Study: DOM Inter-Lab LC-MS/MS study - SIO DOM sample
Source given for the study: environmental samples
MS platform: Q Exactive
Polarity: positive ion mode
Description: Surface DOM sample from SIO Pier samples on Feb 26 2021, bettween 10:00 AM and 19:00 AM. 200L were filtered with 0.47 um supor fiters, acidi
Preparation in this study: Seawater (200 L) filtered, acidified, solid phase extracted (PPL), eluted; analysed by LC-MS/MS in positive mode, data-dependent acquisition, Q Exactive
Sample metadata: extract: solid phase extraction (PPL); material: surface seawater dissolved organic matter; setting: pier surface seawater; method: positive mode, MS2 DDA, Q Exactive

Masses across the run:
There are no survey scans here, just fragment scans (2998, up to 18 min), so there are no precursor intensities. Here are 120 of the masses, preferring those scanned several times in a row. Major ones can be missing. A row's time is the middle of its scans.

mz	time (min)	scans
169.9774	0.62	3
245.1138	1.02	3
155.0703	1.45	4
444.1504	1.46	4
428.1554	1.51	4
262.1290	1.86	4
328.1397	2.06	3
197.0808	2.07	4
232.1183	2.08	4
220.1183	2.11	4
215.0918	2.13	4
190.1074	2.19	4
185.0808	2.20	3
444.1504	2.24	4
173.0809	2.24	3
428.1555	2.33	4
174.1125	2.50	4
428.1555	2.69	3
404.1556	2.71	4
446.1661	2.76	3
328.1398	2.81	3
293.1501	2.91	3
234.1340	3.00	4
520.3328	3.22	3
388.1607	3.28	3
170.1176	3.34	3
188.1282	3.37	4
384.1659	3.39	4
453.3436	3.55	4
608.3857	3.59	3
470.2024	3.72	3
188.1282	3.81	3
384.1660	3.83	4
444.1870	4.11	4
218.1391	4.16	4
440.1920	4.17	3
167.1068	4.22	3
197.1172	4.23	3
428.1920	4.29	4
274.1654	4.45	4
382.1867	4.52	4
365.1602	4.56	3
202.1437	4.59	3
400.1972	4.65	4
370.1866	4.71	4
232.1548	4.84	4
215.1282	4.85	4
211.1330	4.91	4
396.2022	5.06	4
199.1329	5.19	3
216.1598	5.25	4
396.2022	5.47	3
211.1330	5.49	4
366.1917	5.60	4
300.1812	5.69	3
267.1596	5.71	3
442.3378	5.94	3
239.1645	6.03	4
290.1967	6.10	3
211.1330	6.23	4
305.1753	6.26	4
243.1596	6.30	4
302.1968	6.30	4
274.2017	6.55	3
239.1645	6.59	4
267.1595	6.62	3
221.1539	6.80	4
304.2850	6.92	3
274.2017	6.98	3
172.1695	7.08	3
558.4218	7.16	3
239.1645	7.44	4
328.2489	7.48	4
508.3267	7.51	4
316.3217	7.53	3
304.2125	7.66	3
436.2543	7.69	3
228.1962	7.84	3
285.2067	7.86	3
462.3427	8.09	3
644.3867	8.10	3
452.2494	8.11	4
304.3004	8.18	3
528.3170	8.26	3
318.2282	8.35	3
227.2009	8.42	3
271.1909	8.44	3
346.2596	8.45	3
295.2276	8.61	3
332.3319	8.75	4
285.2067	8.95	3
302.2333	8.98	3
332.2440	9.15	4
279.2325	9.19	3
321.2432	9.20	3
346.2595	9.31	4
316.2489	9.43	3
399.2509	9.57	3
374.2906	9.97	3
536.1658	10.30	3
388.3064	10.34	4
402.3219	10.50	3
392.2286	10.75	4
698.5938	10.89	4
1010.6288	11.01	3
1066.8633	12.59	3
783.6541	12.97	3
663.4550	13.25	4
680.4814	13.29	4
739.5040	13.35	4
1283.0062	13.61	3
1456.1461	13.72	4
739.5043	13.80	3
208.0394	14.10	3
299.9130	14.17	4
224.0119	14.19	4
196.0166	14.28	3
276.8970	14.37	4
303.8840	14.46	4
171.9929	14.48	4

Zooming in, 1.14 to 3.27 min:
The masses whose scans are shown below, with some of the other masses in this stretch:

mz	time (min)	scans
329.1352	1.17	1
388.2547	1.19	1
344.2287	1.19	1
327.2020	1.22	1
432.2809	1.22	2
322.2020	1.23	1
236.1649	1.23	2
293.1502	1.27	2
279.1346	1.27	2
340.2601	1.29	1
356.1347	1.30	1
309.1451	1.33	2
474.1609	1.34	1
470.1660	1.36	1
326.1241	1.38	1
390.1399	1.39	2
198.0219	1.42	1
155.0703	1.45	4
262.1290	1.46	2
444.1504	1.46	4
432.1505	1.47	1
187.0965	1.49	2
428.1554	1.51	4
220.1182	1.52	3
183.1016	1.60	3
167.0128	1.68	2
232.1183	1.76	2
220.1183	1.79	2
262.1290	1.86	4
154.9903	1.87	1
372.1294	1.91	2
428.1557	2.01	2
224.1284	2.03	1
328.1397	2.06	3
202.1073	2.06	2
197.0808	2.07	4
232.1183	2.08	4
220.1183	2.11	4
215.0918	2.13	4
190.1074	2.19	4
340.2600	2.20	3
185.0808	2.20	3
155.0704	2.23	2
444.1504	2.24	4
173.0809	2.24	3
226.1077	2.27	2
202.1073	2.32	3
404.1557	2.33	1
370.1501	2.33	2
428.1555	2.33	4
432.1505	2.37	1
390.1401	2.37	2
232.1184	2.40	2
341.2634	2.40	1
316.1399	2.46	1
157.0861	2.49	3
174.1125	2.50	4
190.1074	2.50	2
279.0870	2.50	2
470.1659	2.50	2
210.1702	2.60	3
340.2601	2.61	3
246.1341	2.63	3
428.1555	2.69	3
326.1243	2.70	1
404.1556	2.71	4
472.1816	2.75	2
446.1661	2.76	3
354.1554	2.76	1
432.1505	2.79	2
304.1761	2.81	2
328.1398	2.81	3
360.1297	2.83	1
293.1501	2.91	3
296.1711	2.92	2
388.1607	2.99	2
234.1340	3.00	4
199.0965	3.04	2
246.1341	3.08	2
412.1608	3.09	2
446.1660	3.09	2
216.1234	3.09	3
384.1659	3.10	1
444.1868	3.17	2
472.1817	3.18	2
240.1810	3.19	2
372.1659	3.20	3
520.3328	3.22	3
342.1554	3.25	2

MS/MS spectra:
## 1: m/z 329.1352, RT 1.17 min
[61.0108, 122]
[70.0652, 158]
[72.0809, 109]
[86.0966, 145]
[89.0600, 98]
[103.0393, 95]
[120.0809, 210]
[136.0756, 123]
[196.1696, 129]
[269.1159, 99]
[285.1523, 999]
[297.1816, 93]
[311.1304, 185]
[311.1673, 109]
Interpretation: Low-mass fragments fit 120.0809 C8H10N+, 103.0393 C4H7O3+, 89.0600 C4H9O2+, 86.0966 C5H12N+, 72.0809 C4H10N+, 70.0652 C4H8N+.

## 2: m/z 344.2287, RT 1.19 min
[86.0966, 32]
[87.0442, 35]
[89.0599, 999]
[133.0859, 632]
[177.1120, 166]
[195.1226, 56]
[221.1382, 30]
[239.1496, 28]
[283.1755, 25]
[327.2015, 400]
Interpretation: heptaethylene glycol, OCCOCCOCCOCCOCCOCCOCCO or a close isomer (C14H30O8, [M+NH4]+). Likely class: Organooxygen compounds.
Annotated peaks: 327.2015 C14H31O8+ (NH3 lost); 195.1226 C8H19O5+; 177.1120 C8H17O4+; 133.0859 C6H13O3+; 89.0599 C4H9O2+
Structure candidates for C14H30O8 [M+NH4]+, most likely first: 48% heptaethylene glycol, OCCOCCOCCOCCOCCOCCOCCO; 52% not listed

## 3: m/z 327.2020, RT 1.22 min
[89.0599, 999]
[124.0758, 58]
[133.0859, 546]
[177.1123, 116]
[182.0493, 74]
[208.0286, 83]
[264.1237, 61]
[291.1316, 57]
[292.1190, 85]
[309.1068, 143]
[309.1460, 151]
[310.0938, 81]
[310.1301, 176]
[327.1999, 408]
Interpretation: Elutes with scan 2, and together they fit one molecule, C14H30O8, as [M+NH4]+ there and [M+H]+ here. Tentatively heptaethylene glycol, OCCOCCOCCOCCOCCOCCOCCO or a related isomer (C14H30O8, [M+H]+).
Annotated peaks: 327.1999 C14H31O8+ precursor; 177.1123 C8H17O4+; 133.0859 C6H13O3+; 89.0599 C4H9O2+

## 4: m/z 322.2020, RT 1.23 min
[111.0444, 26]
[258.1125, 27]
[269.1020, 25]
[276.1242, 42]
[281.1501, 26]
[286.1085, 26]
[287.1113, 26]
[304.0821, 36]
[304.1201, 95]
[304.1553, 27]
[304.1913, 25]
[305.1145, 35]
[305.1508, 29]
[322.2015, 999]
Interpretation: Best ion formula, uncertain: C18H28NO4+.

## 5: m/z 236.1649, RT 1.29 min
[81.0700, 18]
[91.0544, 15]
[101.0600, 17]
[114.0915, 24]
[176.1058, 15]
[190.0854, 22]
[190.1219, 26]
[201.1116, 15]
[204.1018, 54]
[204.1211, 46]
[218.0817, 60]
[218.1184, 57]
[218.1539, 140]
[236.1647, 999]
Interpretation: The ion is C14H22NO2+.

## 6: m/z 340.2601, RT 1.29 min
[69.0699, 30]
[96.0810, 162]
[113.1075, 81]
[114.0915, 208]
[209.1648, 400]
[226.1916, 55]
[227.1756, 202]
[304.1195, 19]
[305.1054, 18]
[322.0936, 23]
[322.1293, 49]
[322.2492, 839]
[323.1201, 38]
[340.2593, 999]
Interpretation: Tentatively O=C1CCCCCNC(=O)CCCCCNC(=O)CCCCCN1 (C18H33N3O3, [M+H]+). Likely class: Lactams.
Annotated peaks: 340.2593 C18H34N3O3+ precursor; 322.2492 C18H32N3O2+ (H2O lost); 227.1756 C12H23N2O2+; 226.1916 C12H24N3O+; 209.1648 C12H21N2O+; 114.0915 C6H12NO+; 113.1075 C6H13N2+; 96.0810 C6H10N+
Structure candidates, most likely first: 69% O=C1CCCCCNC(=O)CCCCCNC(=O)CCCCCN1 as [M+H]+; 3% 6-[6-(6-aminohexanoylamino)hexanoylamino]hexanoic acid, NCCCCCC(=O)NCCCCCC(=O)NCCCCCC(=O)O as [M+H-H2O]+; 28% not listed

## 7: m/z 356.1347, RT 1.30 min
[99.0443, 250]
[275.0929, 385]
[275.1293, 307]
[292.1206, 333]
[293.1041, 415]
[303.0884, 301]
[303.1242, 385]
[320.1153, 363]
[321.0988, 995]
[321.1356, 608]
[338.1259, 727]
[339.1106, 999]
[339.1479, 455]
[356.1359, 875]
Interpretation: Best ion formula, uncertain: C16H22NO8+.

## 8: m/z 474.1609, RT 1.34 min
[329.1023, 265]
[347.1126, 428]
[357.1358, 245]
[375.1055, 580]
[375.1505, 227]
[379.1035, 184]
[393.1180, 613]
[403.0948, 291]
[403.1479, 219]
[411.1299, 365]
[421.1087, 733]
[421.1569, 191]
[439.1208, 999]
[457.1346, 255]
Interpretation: The ion is C20H28NO12+.
Annotated peaks: 457.1346 C20H25O12+ (NH3 lost); 421.1569 C17H27NO11+•; 411.1299 C19H23O10+ (CH5NO2 lost); 403.1479 C17H25NO10+•; 393.1180 C19H21O9+; 379.1035 C18H19O9+; 347.1126 C18H19O7+; 329.1023 C18H17O6+

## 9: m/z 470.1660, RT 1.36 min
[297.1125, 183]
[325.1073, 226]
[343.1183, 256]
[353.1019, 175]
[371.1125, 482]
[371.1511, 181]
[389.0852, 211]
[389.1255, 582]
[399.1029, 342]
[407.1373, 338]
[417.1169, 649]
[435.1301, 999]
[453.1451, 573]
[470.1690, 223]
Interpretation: Best ion formula, uncertain: C21H28NO11+.
Annotated peaks: 470.1690 C21H28NO11+ precursor; 435.1301 C21H23O10+ (H2O + NH3 lost); 417.1169 C21H21O9+ (2 H2O + NH3 lost); 389.1255 C20H21O8+; 389.0852 C19H17O9+; 371.1125 C20H19O7+; 353.1019 C20H17O6+; 343.1183 C19H19O6+; 325.1073 C19H17O5+; 297.1125 C18H17O4+

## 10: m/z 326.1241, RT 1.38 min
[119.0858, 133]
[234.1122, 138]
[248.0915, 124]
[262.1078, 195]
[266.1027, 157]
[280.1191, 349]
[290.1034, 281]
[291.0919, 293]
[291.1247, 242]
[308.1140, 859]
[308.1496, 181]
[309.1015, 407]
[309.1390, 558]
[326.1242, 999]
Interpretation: Likely formula C15H19NO7 ([M+H]+, ion C15H20NO7+).
Annotated peaks: 326.1242 C15H20NO7+ precursor; 308.1140 C15H18NO6+ (H2O lost); 290.1034 C15H16NO5+ (2 H2O lost); 280.1191 C14H18NO5+ (CH2O2 lost); 266.1027 C13H16NO5+ (C2H4O2 lost); 262.1078 C14H16NO4+ (CH2O2 + H2O lost); 248.0915 C13H14NO4+ (C2H6O3 lost); 234.1122 C13H16NO3+ (C2H4O4 lost); 119.0858 C9H11+

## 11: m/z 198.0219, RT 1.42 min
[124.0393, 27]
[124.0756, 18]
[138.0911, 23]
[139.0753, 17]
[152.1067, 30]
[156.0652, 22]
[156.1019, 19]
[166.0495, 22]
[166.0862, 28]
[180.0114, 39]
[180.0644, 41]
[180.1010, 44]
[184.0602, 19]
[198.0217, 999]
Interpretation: Mass differences fit H2O to 180.0114.

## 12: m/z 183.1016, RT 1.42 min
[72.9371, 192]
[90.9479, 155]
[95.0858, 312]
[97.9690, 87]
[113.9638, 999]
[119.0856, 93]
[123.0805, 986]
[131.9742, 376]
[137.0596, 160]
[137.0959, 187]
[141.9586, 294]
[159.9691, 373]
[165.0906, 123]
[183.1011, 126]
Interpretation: Best ion formula, uncertain: C10H15O3+. A better scan would help confirm this. Much of the strong signal is not assigned to this ion.

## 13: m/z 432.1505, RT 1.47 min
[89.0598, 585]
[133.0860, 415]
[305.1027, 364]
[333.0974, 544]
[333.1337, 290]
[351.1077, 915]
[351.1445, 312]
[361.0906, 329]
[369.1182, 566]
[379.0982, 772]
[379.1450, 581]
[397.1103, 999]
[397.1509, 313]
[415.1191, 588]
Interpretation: Likely formula C18H22O11 ([M+NH4]+, ion C18H26NO11+).
Annotated peaks: 369.1182 C17H21O9+ (CH5NO2 lost); 361.0906 C18H17O8+; 351.1077 C17H19O8+; 333.0974 C17H17O7+; 305.1027 C16H17O6+; 133.0860 C6H13O3+; 89.0598 C4H9O2+

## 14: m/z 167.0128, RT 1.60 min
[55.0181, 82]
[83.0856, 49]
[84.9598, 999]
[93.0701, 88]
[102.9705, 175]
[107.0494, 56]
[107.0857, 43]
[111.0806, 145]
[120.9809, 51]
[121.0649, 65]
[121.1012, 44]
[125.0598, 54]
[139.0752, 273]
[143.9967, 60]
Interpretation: Probably not a sample metabolite as such: calcium adduct ion, CaC5H7N2O2+. A better scan would help confirm this.

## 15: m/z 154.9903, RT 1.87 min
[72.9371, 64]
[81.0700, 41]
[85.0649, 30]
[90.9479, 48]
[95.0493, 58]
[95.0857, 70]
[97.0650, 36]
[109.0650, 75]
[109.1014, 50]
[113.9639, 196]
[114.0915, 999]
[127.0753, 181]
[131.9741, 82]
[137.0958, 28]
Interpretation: Probably not a sample metabolite as such: iron adduct ion, FeC4H7N2O+. A better scan would help confirm this.

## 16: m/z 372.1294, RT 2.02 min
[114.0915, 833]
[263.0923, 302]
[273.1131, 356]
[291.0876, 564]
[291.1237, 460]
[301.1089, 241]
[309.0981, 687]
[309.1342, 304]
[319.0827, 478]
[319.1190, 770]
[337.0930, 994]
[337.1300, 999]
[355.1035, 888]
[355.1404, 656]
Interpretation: The ion is C16H22NO9+.
Annotated peaks: 355.1035 C16H19O9+ (NH3 lost); 337.0930 C16H17O8+ (H2O + NH3 lost); 319.0827 C16H15O7+ (2 H2O + NH3 lost); 309.0981 C15H17O7+ (CH5NO2 lost); 291.0876 C15H15O6+; 263.0923 C14H15O5+

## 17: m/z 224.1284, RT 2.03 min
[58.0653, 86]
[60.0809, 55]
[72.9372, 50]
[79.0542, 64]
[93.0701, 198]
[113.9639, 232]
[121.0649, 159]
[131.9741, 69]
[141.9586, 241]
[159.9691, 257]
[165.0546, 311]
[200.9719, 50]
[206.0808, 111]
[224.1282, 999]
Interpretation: The ion is C12H18NO3+.

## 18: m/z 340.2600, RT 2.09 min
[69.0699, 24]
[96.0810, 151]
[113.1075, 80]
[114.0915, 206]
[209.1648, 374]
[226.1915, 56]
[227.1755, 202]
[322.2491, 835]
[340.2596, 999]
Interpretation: [M+H]+ of C18H33N3O3, probably O=C1CCCCCNC(=O)CCCCCNC(=O)CCCCCN1. Likely class: Lactams.
Annotated peaks: 340.2596 C18H34N3O3+ precursor; 322.2491 C18H32N3O2+ (H2O lost); 227.1755 C12H23N2O2+; 226.1915 C12H24N3O+; 209.1648 C12H21N2O+; 114.0915 C6H12NO+; 113.1075 C6H13N2+; 96.0810 C6H10N+
Structure candidates for C18H33N3O3 [M+H]+, most likely first: 75% O=C1CCCCCNC(=O)CCCCCNC(=O)CCCCCN1; 25% not listed

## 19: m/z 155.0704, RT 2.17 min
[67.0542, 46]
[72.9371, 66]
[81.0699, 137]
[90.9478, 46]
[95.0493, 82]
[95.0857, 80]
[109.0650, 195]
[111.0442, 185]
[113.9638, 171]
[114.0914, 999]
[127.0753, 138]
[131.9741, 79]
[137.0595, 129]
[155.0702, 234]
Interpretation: The ion is C8H11O3+. Much of the strong signal is not assigned to this ion.

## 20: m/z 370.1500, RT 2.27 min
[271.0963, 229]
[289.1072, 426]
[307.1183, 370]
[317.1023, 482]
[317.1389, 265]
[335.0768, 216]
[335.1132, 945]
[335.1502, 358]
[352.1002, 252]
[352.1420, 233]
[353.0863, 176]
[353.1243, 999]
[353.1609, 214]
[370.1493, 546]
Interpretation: Likely formula C17H20O8 ([M+NH4]+, ion C17H24NO8+).
Annotated peaks: 370.1493 C17H24NO8+ precursor; 353.1243 C17H21O8+ (NH3 lost); 335.1132 C17H19O7+ (H2O + NH3 lost); 317.1023 C17H17O6+ (2 H2O + NH3 lost); 307.1183 C16H19O6+ (CH5NO2 lost); 289.1072 C16H17O5+; 271.0963 C16H15O4+

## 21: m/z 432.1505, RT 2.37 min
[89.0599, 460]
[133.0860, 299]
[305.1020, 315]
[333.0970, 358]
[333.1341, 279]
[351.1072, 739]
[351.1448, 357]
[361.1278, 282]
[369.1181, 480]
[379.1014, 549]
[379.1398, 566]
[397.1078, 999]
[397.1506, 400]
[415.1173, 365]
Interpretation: Likely formula C18H22O11 ([M+NH4]+, ion C18H26NO11+).
Annotated peaks: 379.1014 C18H19O9+ (2 H2O + NH3 lost); 369.1181 C17H21O9+ (CH5NO2 lost); 351.1072 C17H19O8+; 333.0970 C17H17O7+; 305.1020 C16H17O6+; 133.0860 C6H13O3+; 89.0599 C4H9O2+

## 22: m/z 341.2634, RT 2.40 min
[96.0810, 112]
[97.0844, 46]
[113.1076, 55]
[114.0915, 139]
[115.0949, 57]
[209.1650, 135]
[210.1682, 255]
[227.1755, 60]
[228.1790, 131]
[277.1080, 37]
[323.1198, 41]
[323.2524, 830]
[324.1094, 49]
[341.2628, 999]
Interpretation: Mass differences fit H2O to 323.2524. Low-mass fragments fit 114.0915 C6H12NO+, 113.1076 C6H13N2+, 96.0810 C6H10N+.

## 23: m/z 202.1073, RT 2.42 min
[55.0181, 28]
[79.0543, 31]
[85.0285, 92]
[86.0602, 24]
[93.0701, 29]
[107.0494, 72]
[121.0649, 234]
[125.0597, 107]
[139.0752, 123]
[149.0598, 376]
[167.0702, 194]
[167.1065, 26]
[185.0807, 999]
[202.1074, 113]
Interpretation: Likely formula C9H12O4 ([M+NH4]+, ion C9H16NO4+).
Annotated peaks: 202.1074 C9H16NO4+ precursor; 185.0807 C9H13O4+ (NH3 lost); 167.0702 C9H11O3+ (H2O + NH3 lost); 149.0598 C9H9O2+ (2 H2O + NH3 lost); 139.0752 C8H11O2+ (CH5NO2 lost); 125.0597 C7H9O2+ (C2H7NO2 lost); 121.0649 C8H9O+; 107.0494 C7H7O+; 85.0285 C4H5O2+
Structure candidates for C9H12O4 [M+NH4]+, most likely first: 16% O=C1CCC(CC2CCC(=O)O2)O1 (in silico); 3% 2-methylidene-4-(5-oxooxolan-2-yl)butanoic acid, C=C(CCC1CCC(=O)O1)C(=O)O; 81% not listed

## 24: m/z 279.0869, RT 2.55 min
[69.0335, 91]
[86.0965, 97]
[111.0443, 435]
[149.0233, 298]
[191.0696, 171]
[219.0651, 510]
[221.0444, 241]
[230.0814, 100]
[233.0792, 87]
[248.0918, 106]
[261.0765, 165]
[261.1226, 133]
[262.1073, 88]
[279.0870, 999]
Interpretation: Mass differences fit H2O to 261.0765, C2H4O2 to 219.0651. Low-mass fragments fit 111.0443 C6H7O2+, 86.0965 C5H12N+.

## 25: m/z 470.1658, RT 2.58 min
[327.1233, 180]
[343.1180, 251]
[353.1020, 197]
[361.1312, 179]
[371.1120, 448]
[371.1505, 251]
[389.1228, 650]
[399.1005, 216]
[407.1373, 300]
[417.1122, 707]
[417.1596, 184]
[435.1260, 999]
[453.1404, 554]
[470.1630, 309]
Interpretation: Best ion formula, uncertain: C21H28NO11+.
Annotated peaks: 470.1630 C21H28NO11+ precursor; 453.1404 C21H25O11+ (NH3 lost); 389.1228 C20H21O8+; 371.1120 C20H19O7+; 353.1020 C20H17O6+; 343.1180 C19H19O6+; 327.1233 C19H19O5+

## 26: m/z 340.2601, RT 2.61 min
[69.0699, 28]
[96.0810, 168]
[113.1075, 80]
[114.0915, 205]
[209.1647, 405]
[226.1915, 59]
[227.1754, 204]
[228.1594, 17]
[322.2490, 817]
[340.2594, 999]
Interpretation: [M+H]+ of C18H33N3O3, probably O=C1CCCCCNC(=O)CCCCCNC(=O)CCCCCN1. Likely class: Lactams.
Annotated peaks: 340.2594 C18H34N3O3+ precursor; 322.2490 C18H32N3O2+ (H2O lost); 227.1754 C12H23N2O2+; 226.1915 C12H24N3O+; 209.1647 C12H21N2O+; 114.0915 C6H12NO+; 113.1075 C6H13N2+; 96.0810 C6H10N+
Structure candidates for C18H33N3O3 [M+H]+, most likely first: 75% O=C1CCCCCNC(=O)CCCCCNC(=O)CCCCCN1; 25% not listed

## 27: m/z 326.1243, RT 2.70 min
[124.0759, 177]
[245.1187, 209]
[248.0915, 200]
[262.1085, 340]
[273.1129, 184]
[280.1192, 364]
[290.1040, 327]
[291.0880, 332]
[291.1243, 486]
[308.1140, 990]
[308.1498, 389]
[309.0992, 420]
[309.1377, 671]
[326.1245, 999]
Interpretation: Likely formula C15H19NO7 ([M+H]+, ion C15H20NO7+).
Annotated peaks: 326.1245 C15H20NO7+ precursor; 308.1140 C15H18NO6+ (H2O lost); 291.0880 C15H15O6+ (H2O + NH3 lost); 290.1040 C15H16NO5+ (2 H2O lost); 280.1192 C14H18NO5+ (CH2O2 lost); 262.1085 C14H16NO4+ (CH2O2 + H2O lost); 248.0915 C13H14NO4+ (C2H6O3 lost); 124.0759 C7H10NO+

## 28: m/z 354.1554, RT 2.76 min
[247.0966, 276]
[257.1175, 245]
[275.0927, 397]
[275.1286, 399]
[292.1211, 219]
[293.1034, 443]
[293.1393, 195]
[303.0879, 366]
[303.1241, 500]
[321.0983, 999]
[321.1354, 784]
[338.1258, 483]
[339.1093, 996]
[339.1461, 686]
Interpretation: Best ion formula, uncertain: C17H24NO7+.

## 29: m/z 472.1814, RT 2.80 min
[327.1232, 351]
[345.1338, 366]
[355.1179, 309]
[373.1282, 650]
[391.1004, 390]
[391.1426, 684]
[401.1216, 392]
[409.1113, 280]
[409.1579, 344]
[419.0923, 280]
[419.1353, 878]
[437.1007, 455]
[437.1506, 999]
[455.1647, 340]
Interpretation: The ion is C21H30NO11+.
Annotated peaks: 419.1353 C21H23O9+ (2 H2O + NH3 lost); 409.1579 C16H27NO11+•; 409.1113 C19H21O10+; 401.1216 C21H21O8+; 373.1282 C20H21O7+; 355.1179 C20H19O6+; 345.1338 C19H21O6+; 327.1232 C19H19O5+

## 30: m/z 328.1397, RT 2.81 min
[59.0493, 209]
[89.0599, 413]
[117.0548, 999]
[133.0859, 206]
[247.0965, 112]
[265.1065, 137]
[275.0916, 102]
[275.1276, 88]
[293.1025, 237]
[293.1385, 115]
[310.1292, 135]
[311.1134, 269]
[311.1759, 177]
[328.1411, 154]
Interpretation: Likely formula C15H18O7 ([M+NH4]+, ion C15H22NO7+).
Annotated peaks: 328.1411 C15H22NO7+ precursor; 311.1134 C15H19O7+ (NH3 lost); 310.1292 C15H20NO6+ (H2O lost); 293.1025 C15H17O6+ (H2O + NH3 lost); 275.0916 C15H15O5+ (2 H2O + NH3 lost); 265.1065 C14H17O5+ (CH5NO2 lost); 247.0965 C14H15O4+; 133.0859 C6H13O3+; 117.0548 C5H9O3+; 89.0599 C4H9O2+; 59.0493 C3H7O+

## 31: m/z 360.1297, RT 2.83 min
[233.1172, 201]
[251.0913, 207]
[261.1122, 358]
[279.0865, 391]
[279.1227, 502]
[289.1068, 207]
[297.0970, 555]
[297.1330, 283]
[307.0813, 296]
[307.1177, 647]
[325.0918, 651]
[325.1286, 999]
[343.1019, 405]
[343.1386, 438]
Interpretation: Likely formula C15H18O9 ([M+NH4]+, ion C15H22NO9+).
Annotated peaks: 343.1019 C15H19O9+ (NH3 lost); 325.0918 C15H17O8+ (H2O + NH3 lost); 307.0813 C15H15O7+ (2 H2O + NH3 lost); 297.0970 C14H17O7+ (CH5NO2 lost); 279.0865 C14H15O6+; 251.0913 C13H15O5+; 233.1172 C14H17O3+

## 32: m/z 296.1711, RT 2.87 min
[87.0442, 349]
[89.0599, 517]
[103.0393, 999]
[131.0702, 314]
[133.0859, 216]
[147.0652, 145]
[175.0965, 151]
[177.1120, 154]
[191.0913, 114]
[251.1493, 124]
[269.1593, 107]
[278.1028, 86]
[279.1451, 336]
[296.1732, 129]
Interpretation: Tentatively 1,4,7,10,13,16-hexaoxacyclooctadecan-2-one, O=C1COCCOCCOCCOCCOCCO1 (C12H22O7, [M+NH4]+).
Annotated peaks: 296.1732 C12H26NO7+ precursor; 279.1451 C12H23O7+ (NH3 lost); 269.1593 C11H25O7+ (HCN lost); 251.1493 C11H23O6+ (CH3NO lost); 191.0913 C8H15O5+; 177.1120 C8H17O4+; 175.0965 C8H15O4+; 147.0652 C6H11O4+; 133.0859 C6H13O3+; 131.0702 C6H11O3+; 103.0393 C4H7O3+; 89.0599 C4H9O2+; 87.0442 C4H7O2+
Structure candidates for C12H22O7 [M+NH4]+, most likely first: 66% 1,4,7,10,13,16-hexaoxacyclooctadecan-2-one, O=C1COCCOCCOCCOCCOCCO1; 34% not listed

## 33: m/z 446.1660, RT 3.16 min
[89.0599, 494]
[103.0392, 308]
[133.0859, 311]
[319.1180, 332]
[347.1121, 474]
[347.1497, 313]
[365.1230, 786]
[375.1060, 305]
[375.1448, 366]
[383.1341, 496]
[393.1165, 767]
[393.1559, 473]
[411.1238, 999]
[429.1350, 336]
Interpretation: Likely formula C19H24O11 ([M+NH4]+, ion C19H28NO11+).
Annotated peaks: 393.1165 C19H21O9+ (2 H2O + NH3 lost); 383.1341 C18H23O9+ (CH5NO2 lost); 375.1060 C19H19O8+; 365.1230 C18H21O8+; 347.1121 C18H19O7+; 319.1180 C17H19O6+; 133.0859 C6H13O3+; 103.0392 C4H7O3+; 89.0599 C4H9O2+

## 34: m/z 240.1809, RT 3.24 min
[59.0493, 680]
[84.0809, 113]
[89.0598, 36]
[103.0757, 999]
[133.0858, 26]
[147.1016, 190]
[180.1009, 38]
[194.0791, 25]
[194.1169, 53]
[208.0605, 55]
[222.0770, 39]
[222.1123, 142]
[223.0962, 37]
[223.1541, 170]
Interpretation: [M+NH4]+ of C10H22O5, probably Tetraglyme, COCCOCCOCCOCCOC. Likely class: Organooxygen compounds.
Annotated peaks: 223.1541 C10H23O5+ (NH3 lost); 147.1016 C7H15O3+ (*CCOCCOCCOC); 103.0757 C5H11O2+ (*CCOCCOC); 59.0493 C3H7O+
Structure candidates for C10H22O5 [M+NH4]+, most likely first: 90% Tetraglyme, COCCOCCOCCOCCOC; 10% not listed

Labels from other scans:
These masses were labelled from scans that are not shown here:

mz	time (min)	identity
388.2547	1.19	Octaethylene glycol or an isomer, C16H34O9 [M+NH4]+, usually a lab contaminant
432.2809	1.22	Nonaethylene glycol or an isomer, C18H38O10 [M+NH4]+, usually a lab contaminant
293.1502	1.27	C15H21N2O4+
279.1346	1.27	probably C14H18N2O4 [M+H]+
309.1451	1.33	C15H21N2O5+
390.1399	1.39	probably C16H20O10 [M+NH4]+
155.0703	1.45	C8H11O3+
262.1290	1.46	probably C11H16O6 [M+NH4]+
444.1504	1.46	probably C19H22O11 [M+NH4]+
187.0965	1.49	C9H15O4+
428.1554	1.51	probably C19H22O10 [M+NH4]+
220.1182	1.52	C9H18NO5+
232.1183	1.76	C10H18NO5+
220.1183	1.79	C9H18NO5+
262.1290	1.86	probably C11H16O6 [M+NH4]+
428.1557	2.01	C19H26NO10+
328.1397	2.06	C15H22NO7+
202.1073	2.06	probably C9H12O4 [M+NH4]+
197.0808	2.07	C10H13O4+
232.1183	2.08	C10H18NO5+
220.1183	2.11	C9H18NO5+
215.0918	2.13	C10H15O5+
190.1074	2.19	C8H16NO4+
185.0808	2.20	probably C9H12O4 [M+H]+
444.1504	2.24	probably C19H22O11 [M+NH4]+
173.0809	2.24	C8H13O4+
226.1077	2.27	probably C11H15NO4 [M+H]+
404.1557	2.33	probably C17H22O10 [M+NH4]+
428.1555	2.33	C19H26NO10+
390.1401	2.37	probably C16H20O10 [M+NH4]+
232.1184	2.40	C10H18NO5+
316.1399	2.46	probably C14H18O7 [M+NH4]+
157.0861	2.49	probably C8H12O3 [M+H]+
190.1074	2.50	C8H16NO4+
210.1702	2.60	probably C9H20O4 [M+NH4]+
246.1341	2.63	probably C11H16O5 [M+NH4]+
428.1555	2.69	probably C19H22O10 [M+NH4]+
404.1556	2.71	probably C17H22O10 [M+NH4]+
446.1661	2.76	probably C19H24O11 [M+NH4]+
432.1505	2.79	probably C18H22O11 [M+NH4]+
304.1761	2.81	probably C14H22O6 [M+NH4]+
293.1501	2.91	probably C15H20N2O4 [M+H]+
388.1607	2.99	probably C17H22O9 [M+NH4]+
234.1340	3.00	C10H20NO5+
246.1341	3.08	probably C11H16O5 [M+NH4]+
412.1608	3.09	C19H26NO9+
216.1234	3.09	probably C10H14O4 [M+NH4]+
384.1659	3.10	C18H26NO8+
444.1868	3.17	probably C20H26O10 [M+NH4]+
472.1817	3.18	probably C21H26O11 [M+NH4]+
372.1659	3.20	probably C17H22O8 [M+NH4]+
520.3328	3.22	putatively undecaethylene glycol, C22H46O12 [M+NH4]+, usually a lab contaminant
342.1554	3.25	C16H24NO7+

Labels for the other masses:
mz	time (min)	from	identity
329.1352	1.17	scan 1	not assigned
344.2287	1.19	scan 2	heptaethylene glycol or an isomer, C14H30O8 [M+NH4]+, usually a lab contaminant
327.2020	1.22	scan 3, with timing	probably [M+H]+ of the molecule that gives 344.2287 (heptaethylene glycol or an isomer), usually a lab contaminant
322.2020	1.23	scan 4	tentatively C18H28NO4+
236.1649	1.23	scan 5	probably C14H22NO2+
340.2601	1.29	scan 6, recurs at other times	tentatively O=C1CCCCCNC(=O)CCCCCNC(=O)CCCCCN1, C18H33N3O3 [M+H]+, usually a lab contaminant (perhaps background, or a peak's tail)
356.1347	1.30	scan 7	tentatively C16H22NO8+
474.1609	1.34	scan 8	C20H28NO12+
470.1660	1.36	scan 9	tentatively C21H28NO11+
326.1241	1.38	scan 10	probably C15H19NO7 [M+H]+
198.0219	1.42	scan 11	not assigned
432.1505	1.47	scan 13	probably C18H22O11 [M+NH4]+
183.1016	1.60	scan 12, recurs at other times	tentatively C10H15O3+ (the spectrum may be mixed) (perhaps background, or a peak's tail)
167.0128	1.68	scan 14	probably a calcium adduct ion
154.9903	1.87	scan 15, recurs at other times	probably an iron adduct ion (perhaps background, or a peak's tail)
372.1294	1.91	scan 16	C16H22NO9+
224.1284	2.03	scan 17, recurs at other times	probably C12H18NO3+ (perhaps background, or a peak's tail)
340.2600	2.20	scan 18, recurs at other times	likely O=C1CCCCCNC(=O)CCCCCNC(=O)CCCCCN1, C18H33N3O3 [M+H]+, usually a lab contaminant (perhaps background, or a peak's tail)
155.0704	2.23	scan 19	probably C8H11O3+ (the spectrum may be mixed)
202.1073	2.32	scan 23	probably C9H12O4 [M+NH4]+
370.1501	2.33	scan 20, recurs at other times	probably C17H20O8 [M+NH4]+ (perhaps background, or a peak's tail)
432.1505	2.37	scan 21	probably C18H22O11 [M+NH4]+
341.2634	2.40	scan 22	not assigned
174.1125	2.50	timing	probably [M+NH4]+ of the molecule that gives 157.0861 (C8H12O3)
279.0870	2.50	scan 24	not assigned
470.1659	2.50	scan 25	tentatively C21H28NO11+
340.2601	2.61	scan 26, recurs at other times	likely O=C1CCCCCNC(=O)CCCCCNC(=O)CCCCCN1, C18H33N3O3 [M+H]+, usually a lab contaminant (perhaps background, or a peak's tail)
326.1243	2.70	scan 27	probably C15H19NO7 [M+H]+
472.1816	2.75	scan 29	C21H30NO11+
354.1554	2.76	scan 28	tentatively C17H24NO7+
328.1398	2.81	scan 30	probably C15H18O7 [M+NH4]+
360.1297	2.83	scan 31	probably C15H18O9 [M+NH4]+
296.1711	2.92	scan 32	tentatively 1,4,7,10,13,16-hexaoxacyclooctadecan-2-one, C12H22O7 [M+NH4]+, usually a lab contaminant
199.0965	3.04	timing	probably [M+H]+ of the molecule that gives 216.1234 (C10H14O4)
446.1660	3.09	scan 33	probably C19H24O11 [M+NH4]+
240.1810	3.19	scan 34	likely Tetraglyme, C10H22O5 [M+NH4]+, usually a lab contaminant

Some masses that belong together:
- At 1.19 min, 2 masses probably come from one molecule, heptaethylene glycol or an isomer (C14H30O8), usually a lab contaminant: 344.2287 [M+NH4]+ and 327.2020 [M+H]+.
- At 2.49 min, 2 masses probably come from one molecule, C8H12O3: 157.0861 [M+H]+ and 174.1125 [M+NH4]+.
- At 3.09 min, 2 masses probably come from one molecule, C10H14O4: 216.1234 [M+NH4]+ and 199.0965 [M+H]+.